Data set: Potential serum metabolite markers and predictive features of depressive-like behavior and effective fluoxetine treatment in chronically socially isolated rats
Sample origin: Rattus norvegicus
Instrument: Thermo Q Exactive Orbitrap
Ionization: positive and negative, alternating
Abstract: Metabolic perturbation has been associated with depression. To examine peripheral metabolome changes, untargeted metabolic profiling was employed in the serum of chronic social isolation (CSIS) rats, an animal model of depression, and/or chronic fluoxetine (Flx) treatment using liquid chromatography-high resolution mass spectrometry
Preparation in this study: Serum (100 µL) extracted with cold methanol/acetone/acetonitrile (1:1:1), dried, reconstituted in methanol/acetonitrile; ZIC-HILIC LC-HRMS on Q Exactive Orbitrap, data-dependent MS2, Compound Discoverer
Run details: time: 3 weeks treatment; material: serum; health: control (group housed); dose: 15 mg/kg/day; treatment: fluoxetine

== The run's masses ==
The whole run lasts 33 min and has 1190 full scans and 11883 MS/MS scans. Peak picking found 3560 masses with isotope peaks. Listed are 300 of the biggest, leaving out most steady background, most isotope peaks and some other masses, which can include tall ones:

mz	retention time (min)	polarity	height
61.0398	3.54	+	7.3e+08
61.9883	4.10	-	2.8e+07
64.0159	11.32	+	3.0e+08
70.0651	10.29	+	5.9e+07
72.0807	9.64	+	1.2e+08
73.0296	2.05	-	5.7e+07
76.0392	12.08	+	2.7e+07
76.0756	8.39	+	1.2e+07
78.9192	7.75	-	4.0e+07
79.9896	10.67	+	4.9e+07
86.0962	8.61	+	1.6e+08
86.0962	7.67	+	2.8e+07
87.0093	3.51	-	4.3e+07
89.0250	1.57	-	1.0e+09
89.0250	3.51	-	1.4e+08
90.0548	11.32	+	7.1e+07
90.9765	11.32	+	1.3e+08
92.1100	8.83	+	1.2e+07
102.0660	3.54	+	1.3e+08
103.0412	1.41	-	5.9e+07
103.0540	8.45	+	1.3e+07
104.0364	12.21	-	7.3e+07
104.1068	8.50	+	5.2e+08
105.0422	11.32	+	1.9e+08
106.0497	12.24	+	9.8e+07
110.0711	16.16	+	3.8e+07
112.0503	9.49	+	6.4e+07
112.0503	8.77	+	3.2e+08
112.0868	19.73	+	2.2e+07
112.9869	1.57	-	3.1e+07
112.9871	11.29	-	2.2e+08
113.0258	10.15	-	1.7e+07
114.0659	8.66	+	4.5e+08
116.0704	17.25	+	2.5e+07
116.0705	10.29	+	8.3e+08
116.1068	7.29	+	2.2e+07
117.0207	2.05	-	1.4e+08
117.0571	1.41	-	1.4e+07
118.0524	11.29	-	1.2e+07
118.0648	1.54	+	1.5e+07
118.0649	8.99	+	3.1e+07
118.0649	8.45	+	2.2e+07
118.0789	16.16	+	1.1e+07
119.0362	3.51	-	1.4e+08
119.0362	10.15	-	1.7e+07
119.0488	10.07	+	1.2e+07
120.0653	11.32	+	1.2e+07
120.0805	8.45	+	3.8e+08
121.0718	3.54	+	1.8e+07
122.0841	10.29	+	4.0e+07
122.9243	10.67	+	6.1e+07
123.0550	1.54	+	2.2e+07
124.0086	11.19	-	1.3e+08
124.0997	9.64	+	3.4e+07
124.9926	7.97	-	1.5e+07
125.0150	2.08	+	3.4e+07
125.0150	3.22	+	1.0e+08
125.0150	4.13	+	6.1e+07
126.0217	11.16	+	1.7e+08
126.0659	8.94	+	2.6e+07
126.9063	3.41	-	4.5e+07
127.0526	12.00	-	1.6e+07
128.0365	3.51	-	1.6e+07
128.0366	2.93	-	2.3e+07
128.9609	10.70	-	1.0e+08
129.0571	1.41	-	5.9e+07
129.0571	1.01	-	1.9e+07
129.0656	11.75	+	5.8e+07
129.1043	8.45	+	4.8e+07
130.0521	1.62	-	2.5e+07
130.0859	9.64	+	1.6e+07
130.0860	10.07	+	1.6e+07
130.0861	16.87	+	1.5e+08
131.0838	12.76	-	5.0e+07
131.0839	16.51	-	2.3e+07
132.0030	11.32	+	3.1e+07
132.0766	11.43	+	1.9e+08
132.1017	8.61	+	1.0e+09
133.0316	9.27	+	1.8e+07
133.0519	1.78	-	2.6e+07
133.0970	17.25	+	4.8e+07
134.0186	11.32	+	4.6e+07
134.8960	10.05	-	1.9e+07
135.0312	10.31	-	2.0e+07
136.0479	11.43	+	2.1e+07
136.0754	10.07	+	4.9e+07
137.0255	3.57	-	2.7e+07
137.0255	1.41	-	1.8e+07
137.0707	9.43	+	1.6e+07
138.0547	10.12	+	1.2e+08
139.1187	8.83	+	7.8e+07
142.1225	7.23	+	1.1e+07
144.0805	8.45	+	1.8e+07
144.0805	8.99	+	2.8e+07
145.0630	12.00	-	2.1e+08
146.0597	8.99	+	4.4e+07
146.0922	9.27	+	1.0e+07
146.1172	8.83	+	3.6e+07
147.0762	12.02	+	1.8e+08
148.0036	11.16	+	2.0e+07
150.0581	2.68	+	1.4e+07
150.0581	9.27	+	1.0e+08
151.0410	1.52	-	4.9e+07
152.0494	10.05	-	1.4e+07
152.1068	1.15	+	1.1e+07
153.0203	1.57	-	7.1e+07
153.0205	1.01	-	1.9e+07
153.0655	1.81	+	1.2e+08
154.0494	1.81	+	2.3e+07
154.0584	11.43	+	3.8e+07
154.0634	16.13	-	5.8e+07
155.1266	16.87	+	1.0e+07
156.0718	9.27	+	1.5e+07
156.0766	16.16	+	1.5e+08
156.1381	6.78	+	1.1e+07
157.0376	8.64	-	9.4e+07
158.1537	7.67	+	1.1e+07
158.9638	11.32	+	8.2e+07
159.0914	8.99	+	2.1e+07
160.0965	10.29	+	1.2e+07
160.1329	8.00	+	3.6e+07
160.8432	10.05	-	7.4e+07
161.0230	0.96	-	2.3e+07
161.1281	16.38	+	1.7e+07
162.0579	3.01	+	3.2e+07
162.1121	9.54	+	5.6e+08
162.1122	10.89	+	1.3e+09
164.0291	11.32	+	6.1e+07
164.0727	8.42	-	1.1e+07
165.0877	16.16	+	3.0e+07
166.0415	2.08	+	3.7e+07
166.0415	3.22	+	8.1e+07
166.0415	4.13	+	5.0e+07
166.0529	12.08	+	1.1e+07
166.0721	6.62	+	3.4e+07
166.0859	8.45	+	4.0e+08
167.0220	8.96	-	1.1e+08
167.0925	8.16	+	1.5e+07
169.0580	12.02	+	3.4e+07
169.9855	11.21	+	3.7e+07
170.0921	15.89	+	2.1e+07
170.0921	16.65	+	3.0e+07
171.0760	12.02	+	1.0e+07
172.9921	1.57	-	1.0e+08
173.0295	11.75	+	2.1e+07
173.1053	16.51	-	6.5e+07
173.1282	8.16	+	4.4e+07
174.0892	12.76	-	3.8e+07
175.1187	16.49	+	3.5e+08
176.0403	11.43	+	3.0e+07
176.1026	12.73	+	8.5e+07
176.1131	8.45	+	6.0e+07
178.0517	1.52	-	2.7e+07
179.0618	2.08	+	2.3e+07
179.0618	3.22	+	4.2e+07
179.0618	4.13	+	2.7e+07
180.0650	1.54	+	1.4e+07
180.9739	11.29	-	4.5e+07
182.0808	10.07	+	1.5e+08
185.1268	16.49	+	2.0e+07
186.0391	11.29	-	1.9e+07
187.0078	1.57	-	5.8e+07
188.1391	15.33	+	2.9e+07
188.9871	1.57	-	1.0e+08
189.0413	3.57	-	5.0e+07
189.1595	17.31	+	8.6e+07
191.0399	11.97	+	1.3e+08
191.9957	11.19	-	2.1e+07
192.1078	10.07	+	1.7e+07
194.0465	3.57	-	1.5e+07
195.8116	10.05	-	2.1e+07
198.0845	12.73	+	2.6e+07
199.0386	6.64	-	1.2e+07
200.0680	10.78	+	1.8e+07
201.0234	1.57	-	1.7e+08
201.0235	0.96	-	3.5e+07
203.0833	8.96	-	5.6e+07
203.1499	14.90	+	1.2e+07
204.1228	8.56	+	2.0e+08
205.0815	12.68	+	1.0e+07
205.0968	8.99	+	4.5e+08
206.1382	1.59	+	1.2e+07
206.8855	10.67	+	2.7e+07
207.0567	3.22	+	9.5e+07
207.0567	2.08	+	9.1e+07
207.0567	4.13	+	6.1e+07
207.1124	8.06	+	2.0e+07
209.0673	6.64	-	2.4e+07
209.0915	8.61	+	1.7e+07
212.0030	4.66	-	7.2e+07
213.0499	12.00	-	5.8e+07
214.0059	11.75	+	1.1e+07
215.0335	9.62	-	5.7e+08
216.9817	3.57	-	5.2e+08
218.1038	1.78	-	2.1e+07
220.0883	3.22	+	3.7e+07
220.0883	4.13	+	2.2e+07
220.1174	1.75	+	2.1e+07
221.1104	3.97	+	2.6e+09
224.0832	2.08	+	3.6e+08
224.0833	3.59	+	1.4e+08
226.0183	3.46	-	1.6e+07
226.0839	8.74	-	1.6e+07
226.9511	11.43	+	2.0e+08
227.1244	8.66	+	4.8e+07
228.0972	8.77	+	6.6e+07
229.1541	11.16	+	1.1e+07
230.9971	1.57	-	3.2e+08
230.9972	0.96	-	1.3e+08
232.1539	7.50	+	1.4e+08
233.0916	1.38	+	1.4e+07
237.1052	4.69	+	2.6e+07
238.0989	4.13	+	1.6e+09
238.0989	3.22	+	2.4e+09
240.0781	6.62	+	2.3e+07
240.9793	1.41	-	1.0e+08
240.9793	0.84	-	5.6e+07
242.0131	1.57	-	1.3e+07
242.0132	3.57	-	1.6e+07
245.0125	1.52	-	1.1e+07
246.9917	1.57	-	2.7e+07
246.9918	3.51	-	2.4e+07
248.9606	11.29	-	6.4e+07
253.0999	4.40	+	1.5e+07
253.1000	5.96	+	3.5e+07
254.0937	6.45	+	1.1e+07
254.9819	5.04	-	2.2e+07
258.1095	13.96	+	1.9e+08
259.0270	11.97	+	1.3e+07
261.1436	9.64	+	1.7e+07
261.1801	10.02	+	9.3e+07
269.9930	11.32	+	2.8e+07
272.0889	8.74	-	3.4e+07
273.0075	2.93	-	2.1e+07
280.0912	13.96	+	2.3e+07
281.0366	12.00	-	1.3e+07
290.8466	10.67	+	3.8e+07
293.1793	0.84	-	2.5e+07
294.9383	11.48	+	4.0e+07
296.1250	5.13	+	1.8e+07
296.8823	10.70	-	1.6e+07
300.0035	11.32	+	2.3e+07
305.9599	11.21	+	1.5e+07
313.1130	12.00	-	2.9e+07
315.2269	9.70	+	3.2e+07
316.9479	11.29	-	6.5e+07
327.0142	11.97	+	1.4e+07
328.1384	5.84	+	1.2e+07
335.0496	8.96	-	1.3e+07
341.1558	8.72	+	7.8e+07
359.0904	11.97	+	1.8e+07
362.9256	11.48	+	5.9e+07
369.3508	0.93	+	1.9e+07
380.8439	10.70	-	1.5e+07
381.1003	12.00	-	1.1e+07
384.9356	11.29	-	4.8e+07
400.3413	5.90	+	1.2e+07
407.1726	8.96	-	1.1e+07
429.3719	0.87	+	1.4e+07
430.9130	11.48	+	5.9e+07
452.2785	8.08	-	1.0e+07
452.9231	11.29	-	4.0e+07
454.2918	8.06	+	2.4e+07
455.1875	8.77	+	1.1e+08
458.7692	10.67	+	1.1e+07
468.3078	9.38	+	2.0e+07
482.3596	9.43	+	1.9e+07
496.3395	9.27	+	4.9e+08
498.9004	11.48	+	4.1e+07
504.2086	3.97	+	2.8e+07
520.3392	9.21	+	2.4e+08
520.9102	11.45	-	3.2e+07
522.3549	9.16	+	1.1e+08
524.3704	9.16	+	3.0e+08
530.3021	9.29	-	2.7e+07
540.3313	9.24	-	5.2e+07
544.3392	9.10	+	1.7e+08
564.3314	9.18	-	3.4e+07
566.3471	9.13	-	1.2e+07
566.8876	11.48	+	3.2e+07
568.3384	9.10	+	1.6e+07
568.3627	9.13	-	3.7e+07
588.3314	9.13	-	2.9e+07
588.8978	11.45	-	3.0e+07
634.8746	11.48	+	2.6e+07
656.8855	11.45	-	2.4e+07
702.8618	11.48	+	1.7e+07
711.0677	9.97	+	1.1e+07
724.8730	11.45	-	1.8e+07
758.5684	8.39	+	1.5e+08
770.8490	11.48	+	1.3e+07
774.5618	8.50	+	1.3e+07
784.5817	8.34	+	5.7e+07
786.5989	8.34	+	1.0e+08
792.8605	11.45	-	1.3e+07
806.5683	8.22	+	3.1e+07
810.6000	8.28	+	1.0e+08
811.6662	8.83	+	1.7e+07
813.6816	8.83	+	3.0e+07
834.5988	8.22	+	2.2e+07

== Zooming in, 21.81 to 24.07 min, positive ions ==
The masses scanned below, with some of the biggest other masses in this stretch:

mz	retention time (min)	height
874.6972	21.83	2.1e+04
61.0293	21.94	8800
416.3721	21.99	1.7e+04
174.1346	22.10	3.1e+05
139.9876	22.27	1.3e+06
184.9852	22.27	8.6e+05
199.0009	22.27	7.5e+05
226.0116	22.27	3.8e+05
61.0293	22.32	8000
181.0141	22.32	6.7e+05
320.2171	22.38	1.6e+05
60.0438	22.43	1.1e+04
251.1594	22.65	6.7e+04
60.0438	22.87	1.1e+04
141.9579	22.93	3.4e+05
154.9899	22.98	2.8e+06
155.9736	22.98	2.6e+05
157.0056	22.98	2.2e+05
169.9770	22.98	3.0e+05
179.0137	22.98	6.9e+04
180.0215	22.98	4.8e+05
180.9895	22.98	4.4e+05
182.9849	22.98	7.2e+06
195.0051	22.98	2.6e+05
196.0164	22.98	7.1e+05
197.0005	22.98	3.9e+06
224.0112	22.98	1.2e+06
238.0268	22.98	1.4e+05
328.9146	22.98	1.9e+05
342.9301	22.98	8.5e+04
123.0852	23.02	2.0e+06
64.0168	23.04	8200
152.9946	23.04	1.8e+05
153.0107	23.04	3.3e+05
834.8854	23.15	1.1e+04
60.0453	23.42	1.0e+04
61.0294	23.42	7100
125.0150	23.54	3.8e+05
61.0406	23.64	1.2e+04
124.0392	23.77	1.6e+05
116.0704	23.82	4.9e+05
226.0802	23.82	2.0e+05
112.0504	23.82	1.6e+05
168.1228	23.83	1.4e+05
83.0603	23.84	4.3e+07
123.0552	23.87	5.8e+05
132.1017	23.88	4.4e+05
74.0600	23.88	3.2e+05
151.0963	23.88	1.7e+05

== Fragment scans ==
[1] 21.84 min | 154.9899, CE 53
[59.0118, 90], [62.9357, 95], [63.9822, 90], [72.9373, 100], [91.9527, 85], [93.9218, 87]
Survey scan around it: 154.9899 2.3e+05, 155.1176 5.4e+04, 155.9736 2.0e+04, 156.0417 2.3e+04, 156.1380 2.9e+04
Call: Reads as inorganic or metal-containing ion. Confidence 0.65.

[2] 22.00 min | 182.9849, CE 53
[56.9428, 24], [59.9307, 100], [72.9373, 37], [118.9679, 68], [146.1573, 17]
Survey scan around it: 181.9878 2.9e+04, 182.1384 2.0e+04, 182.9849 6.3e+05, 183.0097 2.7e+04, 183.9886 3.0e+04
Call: Reads as inorganic or metal-containing ion. Confidence 0.80.

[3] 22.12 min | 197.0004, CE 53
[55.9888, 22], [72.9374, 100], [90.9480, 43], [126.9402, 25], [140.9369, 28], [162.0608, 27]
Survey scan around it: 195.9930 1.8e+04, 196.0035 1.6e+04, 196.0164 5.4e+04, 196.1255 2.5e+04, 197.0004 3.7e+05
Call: Reads as inorganic or metal-containing ion. Confidence 0.65.

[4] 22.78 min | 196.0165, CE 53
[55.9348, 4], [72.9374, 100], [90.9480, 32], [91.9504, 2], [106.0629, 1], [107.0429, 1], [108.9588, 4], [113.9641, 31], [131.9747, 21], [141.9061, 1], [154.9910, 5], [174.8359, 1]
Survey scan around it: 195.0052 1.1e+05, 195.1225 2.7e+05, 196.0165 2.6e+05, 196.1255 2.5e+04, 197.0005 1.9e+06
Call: Reads as inorganic or metal-containing ion. Confidence 0.80.

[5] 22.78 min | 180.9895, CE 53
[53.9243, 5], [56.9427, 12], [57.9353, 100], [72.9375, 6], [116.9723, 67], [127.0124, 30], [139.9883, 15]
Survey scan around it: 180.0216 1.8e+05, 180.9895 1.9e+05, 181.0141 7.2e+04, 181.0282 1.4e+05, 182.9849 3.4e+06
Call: Reads as inorganic or metal-containing ion. Confidence 0.80. The spectrum may be mixed.

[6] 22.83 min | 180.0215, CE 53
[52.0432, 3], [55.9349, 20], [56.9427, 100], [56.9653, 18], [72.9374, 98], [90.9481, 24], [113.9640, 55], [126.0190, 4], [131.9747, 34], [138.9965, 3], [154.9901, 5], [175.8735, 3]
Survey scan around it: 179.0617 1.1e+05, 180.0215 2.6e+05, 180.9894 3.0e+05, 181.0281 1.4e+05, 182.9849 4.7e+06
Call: Reads as inorganic or metal-containing ion. Confidence 0.80.

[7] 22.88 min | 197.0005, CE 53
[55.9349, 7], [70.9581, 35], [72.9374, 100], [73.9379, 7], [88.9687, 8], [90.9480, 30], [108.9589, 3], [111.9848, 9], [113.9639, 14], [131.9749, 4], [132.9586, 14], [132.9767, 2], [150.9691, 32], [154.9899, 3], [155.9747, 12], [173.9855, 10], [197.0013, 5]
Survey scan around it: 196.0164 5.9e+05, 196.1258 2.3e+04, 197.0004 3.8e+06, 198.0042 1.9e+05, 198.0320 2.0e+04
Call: Reads as inorganic or metal-containing ion. Confidence 0.80.

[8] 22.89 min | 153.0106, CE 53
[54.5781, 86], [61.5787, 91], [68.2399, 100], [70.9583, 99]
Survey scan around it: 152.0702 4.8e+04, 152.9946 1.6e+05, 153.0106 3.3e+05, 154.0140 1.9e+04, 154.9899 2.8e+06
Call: Reads as inorganic or metal-containing ion. This scan alone may not settle the call. Confidence 0.78.

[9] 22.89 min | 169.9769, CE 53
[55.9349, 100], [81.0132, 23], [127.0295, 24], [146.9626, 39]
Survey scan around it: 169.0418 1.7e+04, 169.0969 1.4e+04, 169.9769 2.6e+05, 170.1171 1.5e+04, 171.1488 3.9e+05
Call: Reads as inorganic or metal-containing ion. Confidence 0.65.

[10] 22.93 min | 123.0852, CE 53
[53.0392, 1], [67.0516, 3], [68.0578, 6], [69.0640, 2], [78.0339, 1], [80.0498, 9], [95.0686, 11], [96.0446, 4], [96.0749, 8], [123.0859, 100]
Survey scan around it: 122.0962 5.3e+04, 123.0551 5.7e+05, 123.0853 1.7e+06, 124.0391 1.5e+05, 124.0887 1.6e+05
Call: Mass differences fit HCN to 96.0749. Formula: undetermined. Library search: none.

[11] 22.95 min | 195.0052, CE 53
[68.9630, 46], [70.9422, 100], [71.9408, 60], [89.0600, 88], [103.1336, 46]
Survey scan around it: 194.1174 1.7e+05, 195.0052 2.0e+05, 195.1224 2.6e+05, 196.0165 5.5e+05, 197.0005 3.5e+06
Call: Reads as inorganic or metal-containing ion. Confidence 0.80. The spectrum may be mixed.

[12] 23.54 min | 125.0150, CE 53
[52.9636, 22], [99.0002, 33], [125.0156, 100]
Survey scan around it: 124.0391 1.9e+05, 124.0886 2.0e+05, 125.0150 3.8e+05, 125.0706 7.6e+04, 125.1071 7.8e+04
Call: Composition C7H6Cl+; not identified further. May be an in-source fragment. Confidence 0.97.
Peak assignments:
125.0156 precursor
99.0002 C5H4Cl+

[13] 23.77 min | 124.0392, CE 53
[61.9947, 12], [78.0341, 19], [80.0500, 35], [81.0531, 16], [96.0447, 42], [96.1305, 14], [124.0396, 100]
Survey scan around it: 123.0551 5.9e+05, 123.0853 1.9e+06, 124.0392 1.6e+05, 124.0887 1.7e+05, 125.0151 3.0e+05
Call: [M+H]+ of C6H5NO2, probably nicotinic acid, O=C(O)c1cccnc1. Confidence 0.85. The spectrum may be mixed.
Possible structures for C6H5NO2 [M+H]+ (probability):
nicotinic acid, O=C(O)c1cccnc1 (0.85)
none of these (0.15)
Peak assignments:
124.0396 precursor
96.0447 C5H6NO+
80.0500 C5H6N+
78.0341 C5H4N+

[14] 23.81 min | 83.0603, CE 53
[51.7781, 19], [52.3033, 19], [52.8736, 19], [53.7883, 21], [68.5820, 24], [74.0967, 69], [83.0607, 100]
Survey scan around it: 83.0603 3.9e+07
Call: Composition C4H7N2+; not identified further. This scan alone may not settle the call. Some main peaks are unassigned, so the spectrum may be mixed.

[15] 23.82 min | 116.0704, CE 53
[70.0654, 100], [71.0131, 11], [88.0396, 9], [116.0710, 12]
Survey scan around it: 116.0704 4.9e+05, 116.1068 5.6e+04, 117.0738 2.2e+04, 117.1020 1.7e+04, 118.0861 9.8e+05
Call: Tentatively Proline, O=C(O)C1CCCN1 (C5H9NO2, [M+H]+). Confidence 0.59.
Possible structures for C5H9NO2 [M+H]+ (probability):
Proline, O=C(O)C1CCCN1 (0.59)
none of these (0.41)
Peak assignments:
116.0710 precursor
88.0396 C3H6NO2+
71.0131 C3H3O2+
70.0654 C4H8N+

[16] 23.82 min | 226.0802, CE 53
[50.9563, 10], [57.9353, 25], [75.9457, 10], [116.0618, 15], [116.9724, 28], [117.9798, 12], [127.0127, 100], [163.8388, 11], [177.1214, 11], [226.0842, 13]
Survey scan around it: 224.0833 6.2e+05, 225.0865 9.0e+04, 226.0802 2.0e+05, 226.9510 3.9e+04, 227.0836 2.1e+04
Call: Composition C12H15ClNO+; not identified further. The selected precursor is its M+2 isotope peak.

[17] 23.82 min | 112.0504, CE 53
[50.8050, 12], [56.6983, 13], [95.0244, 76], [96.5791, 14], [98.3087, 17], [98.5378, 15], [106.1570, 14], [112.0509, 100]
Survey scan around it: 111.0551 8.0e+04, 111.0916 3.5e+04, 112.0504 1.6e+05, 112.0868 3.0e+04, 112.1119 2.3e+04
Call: Composition C4H6N3O+; not identified further. This scan alone may not settle the call.

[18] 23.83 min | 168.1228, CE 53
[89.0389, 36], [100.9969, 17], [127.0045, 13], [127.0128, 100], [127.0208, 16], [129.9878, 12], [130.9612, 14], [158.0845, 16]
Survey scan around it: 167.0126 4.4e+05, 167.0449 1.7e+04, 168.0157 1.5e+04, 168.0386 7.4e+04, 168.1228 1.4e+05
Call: Best ion formula, uncertain: C6H18NO4+. Some main peaks are unassigned, so the spectrum may be mixed.

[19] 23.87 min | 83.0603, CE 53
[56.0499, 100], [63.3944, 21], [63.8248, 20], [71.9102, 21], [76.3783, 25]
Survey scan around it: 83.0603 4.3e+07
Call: Likely formula C4H6N2 ([M+H]+, ion C4H7N2+). This scan alone may not settle the call. Confidence 0.71.
Possible structures for C4H6N2 [M+H]+ (probability):
Fomepizole, Cc1cn[nH]c1 (0.37)
1-Methylimidazole, Cn1ccnc1 (0.11)
4-methylimidazole, Cc1cnc[nH]1 (0.05)
none of these (0.47)
Peak assignments:
56.0499 C3H6N+

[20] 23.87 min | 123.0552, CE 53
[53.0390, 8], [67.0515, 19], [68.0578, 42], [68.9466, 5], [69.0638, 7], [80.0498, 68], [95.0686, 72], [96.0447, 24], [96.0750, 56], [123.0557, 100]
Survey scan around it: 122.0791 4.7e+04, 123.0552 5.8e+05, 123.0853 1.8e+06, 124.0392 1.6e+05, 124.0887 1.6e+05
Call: Composition C6H7N2O+; not identified further. The spectrum may be mixed.

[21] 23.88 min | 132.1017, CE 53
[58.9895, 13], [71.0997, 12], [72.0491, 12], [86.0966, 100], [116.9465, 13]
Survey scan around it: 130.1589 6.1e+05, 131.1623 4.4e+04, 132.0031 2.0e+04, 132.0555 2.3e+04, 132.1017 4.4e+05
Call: Likely formula C6H13NO2 ([M+H]+, ion C6H14NO2+). Confidence 0.80. Likely class: Carboxylic acids and derivatives.
Possible structures for C6H13NO2 [M+H]+ (probability):
Isoleucine, CCC(C)C(N)C(=O)O (0.27)
Leucine, CC(C)CC(N)C(=O)O (0.05)
none of these (0.68)
Peak assignments:
86.0966 C5H12N+

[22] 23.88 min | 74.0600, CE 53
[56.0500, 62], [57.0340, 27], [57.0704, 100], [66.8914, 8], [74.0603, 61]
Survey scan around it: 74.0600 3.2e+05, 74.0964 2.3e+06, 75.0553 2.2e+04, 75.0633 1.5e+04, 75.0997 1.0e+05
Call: Likely formula C3H7NO ([M+H]+, ion C3H8NO+). The spectrum may be mixed.

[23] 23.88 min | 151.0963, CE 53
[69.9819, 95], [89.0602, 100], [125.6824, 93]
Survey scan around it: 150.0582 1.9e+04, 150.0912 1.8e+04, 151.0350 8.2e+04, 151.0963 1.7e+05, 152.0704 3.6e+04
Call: Composition C6H15O4+; not identified further. This scan alone may not settle the call. Some main peaks are unassigned, so the spectrum may be mixed.

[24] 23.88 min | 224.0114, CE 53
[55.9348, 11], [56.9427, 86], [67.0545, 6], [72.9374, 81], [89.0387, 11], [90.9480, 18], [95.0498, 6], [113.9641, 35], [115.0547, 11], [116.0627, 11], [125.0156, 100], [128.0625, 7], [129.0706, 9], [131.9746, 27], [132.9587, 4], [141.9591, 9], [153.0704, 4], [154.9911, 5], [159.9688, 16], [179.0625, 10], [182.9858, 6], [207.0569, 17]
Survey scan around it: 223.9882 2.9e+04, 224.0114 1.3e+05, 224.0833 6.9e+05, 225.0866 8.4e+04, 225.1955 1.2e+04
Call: Formula: undetermined. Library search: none. The spectrum may be mixed.

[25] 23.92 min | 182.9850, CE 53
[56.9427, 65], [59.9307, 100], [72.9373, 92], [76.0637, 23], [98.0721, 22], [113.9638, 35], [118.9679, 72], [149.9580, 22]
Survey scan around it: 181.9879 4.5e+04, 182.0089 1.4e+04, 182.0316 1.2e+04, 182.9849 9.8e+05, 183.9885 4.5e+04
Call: Reads as inorganic or metal-containing ion. Confidence 0.80.

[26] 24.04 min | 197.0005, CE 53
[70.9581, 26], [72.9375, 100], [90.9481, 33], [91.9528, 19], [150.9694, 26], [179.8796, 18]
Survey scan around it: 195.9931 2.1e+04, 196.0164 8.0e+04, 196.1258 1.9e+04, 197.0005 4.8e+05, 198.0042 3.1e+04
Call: Reads as inorganic or metal-containing ion. Confidence 0.80.

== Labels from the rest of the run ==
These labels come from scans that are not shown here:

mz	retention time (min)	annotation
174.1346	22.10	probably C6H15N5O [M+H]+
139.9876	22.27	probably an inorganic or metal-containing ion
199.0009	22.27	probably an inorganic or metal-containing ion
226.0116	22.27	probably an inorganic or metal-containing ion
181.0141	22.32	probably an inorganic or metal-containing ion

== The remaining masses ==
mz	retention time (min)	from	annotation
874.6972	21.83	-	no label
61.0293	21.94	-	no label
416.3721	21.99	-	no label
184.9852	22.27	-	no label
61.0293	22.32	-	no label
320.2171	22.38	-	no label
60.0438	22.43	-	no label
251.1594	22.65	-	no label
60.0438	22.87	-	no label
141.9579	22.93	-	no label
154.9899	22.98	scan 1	probably an inorganic or metal-containing ion
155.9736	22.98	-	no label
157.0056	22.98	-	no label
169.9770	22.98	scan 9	probably an inorganic or metal-containing ion
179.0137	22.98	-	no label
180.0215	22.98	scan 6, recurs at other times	probably an inorganic or metal-containing ion (perhaps background, or a peak's tail)
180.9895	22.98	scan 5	probably an inorganic or metal-containing ion
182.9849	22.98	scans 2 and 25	probably an inorganic or metal-containing ion
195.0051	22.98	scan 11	probably an inorganic or metal-containing ion
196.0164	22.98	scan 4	probably an inorganic or metal-containing ion
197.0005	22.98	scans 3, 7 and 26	probably an inorganic or metal-containing ion
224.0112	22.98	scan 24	no label
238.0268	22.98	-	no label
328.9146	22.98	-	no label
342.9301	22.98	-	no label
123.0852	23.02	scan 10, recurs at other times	no label (perhaps background, or a peak's tail)
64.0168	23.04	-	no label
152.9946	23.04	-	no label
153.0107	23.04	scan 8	probably an inorganic or metal-containing ion
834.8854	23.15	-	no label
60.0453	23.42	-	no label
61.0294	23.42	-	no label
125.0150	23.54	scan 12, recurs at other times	probably C7H6Cl+ (perhaps background, or a peak's tail)
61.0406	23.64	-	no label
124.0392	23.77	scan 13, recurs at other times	likely nicotinic acid, C6H5NO2 [M+H]+ (the spectrum may be mixed) (perhaps background, or a peak's tail)
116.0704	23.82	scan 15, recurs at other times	tentatively Proline, C5H9NO2 [M+H]+ (perhaps background, or a peak's tail)
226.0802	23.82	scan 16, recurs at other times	perhaps an isotope peak of C12H15ClNO+ (perhaps background, or a peak's tail)
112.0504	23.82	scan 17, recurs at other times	probably C4H6N3O+ (perhaps background, or a peak's tail)
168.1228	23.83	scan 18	tentatively C6H18NO4+ (the spectrum may be mixed)
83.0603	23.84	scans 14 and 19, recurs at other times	probably C4H6N2 [M+H]+ (perhaps background, or a peak's tail)
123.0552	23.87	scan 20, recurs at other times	probably C6H7N2O+ (the spectrum may be mixed) (perhaps background, or a peak's tail)
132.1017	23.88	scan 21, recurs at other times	probably C6H13NO2 [M+H]+ (perhaps background, or a peak's tail)
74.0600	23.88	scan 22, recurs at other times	probably C3H7NO [M+H]+ (the spectrum may be mixed) (perhaps background, or a peak's tail)
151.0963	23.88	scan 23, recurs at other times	probably C6H15O4+ (the spectrum may be mixed) (perhaps background, or a peak's tail)